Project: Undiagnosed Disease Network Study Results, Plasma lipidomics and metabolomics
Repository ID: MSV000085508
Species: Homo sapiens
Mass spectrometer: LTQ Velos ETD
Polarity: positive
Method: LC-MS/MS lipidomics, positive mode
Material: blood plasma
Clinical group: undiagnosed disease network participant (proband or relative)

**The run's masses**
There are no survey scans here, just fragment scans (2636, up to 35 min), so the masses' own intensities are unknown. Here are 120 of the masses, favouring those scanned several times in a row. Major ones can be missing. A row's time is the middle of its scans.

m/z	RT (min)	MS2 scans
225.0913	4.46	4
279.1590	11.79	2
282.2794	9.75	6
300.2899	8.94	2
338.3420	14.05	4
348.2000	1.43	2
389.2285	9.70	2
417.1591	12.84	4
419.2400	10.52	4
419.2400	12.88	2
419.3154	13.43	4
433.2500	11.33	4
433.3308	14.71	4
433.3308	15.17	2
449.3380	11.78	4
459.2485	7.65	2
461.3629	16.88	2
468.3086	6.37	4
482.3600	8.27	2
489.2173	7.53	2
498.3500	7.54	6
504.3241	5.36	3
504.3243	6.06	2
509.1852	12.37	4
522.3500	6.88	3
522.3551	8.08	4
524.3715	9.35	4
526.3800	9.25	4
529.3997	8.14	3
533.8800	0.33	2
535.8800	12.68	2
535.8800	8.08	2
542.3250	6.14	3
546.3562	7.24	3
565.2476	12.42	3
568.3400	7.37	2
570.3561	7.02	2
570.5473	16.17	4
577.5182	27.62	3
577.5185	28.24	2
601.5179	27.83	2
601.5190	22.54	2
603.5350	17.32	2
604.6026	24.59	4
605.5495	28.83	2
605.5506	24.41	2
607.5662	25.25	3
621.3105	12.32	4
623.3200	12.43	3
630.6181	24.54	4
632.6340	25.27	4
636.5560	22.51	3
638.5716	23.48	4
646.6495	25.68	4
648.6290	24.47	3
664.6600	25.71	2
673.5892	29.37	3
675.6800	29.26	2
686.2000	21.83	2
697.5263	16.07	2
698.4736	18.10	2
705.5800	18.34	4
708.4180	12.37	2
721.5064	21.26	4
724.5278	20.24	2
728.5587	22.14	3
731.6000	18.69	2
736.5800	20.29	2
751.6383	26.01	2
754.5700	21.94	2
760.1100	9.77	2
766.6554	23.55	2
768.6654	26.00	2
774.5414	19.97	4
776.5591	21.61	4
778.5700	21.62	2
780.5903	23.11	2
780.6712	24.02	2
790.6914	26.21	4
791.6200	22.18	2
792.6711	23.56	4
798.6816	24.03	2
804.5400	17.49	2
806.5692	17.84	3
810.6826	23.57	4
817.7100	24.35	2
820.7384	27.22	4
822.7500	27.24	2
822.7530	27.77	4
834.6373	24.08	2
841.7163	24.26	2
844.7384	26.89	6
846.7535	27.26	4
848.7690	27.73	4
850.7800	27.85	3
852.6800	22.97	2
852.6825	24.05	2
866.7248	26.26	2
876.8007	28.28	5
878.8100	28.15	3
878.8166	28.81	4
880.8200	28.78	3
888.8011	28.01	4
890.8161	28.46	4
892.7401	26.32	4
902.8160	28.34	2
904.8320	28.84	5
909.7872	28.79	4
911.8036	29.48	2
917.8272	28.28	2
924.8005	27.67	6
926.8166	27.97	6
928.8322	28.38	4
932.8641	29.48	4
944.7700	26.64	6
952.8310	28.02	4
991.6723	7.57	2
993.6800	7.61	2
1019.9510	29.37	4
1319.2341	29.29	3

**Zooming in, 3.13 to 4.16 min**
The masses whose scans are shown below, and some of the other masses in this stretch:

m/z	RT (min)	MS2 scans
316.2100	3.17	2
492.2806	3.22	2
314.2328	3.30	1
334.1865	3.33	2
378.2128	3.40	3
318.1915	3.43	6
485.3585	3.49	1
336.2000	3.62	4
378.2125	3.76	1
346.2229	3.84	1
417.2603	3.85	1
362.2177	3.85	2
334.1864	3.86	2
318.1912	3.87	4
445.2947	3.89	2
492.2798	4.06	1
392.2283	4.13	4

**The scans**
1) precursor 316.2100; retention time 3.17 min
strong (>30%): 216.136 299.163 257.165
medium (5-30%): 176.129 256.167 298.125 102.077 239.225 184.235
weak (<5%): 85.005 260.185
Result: Likely formula C16H29NO5 ([M+H]+, ion C16H30NO5+). A better scan would help confirm this.
Assigned peaks: 176.129 = C8H18NO3+ (loss of C8H12O2) | 260.185 = C13H26NO4+ (loss of C3H4O)
Possible structures for C16H29NO5 [M+H]+ (probability): COC(=O)CCC(=O)OCCN1C(C)(C)CC(O)CC1(C)C: 0.26 | C=C(CC(=O)OC)OOCCN1C(C)(C)CC(O)CC1(C)C: 0.12 | something else: 0.62

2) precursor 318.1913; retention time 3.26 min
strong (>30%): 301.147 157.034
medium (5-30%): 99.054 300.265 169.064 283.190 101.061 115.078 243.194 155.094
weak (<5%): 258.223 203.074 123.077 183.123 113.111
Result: Composition C15H28NO6+; not identified further. A better scan would help confirm this. Some main peaks are unassigned, so the spectrum may be mixed.

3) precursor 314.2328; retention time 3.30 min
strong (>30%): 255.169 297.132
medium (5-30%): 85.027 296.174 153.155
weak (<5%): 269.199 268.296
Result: Tentative composition C17H32NO4+. A better scan would help confirm this.

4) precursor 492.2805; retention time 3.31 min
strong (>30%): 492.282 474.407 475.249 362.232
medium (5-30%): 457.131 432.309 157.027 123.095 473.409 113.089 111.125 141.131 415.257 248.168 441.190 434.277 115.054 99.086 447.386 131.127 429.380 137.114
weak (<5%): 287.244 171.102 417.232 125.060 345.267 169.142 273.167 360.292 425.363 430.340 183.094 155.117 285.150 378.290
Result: Composition C23H42NO10+; not identified further. A better scan would help confirm this.

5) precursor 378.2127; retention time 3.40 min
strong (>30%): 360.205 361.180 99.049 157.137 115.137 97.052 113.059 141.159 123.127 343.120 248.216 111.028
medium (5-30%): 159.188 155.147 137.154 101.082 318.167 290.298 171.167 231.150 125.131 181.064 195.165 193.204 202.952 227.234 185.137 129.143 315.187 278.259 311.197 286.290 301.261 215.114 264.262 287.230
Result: Tentative composition C17H32NO8+. A better scan would help confirm this.

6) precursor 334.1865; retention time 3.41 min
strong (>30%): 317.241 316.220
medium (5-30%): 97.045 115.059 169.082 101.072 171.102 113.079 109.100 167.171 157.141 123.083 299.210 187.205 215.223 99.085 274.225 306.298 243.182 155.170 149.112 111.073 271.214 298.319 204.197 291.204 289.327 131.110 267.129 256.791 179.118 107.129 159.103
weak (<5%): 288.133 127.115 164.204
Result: Tentative composition C15H28NO7+. A better scan would help confirm this. Some main peaks are unassigned, so the spectrum may be mixed.

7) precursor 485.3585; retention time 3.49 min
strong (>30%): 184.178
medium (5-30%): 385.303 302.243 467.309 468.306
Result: Composition C26H49N2O6+; not identified further. A better scan would help confirm this.

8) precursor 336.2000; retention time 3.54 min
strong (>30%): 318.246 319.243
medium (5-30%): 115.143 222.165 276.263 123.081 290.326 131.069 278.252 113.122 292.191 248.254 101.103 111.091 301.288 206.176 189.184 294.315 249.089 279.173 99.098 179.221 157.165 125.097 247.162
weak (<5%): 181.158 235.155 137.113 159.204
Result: Tentative composition C15H30NO7+. A better scan would help confirm this.

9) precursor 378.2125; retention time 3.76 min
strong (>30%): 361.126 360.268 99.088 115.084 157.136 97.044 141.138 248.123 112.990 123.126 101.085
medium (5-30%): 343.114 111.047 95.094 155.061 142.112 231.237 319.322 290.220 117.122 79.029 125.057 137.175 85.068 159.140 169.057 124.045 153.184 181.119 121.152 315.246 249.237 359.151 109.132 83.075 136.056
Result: By mass alone: 141.138 C8H17N2+, 79.029 C4H3N2+. No formula scored well. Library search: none.

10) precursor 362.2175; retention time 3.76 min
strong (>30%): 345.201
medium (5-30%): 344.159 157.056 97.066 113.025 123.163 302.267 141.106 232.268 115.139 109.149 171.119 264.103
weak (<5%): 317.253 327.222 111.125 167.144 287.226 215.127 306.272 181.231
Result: Composition C17H32NO7+; not identified further. A better scan would help confirm this.

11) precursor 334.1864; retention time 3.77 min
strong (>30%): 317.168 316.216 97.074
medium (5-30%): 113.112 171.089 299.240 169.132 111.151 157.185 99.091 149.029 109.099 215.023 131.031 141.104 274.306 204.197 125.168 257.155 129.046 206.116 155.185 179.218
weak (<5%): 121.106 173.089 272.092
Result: Tentative composition C15H28NO7+. A better scan would help confirm this. Some main peaks are unassigned, so the spectrum may be mixed.

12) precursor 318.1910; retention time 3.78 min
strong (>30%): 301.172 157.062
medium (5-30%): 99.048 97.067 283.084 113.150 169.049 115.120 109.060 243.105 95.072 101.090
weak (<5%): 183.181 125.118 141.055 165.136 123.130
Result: Tentative composition C15H28NO6+. A better scan would help confirm this. Some main peaks are unassigned, so the spectrum may be mixed.

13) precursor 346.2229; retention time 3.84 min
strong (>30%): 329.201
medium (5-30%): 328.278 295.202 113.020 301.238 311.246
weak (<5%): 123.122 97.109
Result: Tentative composition C17H32NO6+. A better scan would help confirm this.

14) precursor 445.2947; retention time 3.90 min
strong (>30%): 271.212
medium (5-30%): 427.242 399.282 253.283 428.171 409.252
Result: Composition C27H41O5+; not identified further. A better scan would help confirm this. Some main peaks are unassigned, so the spectrum may be mixed.

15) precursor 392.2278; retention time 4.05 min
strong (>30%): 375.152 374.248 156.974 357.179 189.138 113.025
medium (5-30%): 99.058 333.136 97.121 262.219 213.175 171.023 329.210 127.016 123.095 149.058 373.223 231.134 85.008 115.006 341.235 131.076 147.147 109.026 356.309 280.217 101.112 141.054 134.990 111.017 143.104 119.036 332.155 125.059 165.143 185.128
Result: Tentative composition C18H34NO8+. A better scan would help confirm this.

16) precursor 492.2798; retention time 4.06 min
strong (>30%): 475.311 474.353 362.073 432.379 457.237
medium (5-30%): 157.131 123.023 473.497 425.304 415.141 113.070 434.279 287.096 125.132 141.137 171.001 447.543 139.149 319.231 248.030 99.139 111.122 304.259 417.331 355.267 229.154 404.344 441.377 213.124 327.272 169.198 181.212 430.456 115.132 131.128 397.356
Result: Composition C23H42NO10+; not identified further. A better scan would help confirm this.

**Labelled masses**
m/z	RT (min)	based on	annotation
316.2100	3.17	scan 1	probably C16H29NO5 [M+H]+
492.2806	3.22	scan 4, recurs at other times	probably C23H42NO10+ (perhaps background, or a peak's tail)
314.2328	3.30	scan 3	tentatively C17H32NO4+
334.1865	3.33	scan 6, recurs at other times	tentatively C15H28NO7+ (the spectrum may be mixed) (perhaps background, or a peak's tail)
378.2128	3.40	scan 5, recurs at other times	tentatively C17H32NO8+ (perhaps background, or a peak's tail)
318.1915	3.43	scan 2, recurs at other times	probably C15H28NO6+ (the spectrum may be mixed) (perhaps background, or a peak's tail)
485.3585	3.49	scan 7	probably C26H49N2O6+
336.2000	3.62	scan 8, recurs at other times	tentatively C15H30NO7+ (perhaps background, or a peak's tail)
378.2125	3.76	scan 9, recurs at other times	unknown (perhaps background, or a peak's tail)
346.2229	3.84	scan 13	tentatively C17H32NO6+
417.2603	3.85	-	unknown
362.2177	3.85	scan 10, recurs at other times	probably C17H32NO7+ (perhaps background, or a peak's tail)
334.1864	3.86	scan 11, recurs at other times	tentatively C15H28NO7+ (the spectrum may be mixed) (perhaps background, or a peak's tail)
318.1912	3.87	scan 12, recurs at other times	tentatively C15H28NO6+ (the spectrum may be mixed) (perhaps background, or a peak's tail)
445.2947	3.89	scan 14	probably C27H41O5+ (the spectrum may be mixed)
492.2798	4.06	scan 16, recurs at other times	probably C23H42NO10+ (perhaps background, or a peak's tail)
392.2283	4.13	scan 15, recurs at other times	tentatively C18H34NO8+ (perhaps background, or a peak's tail)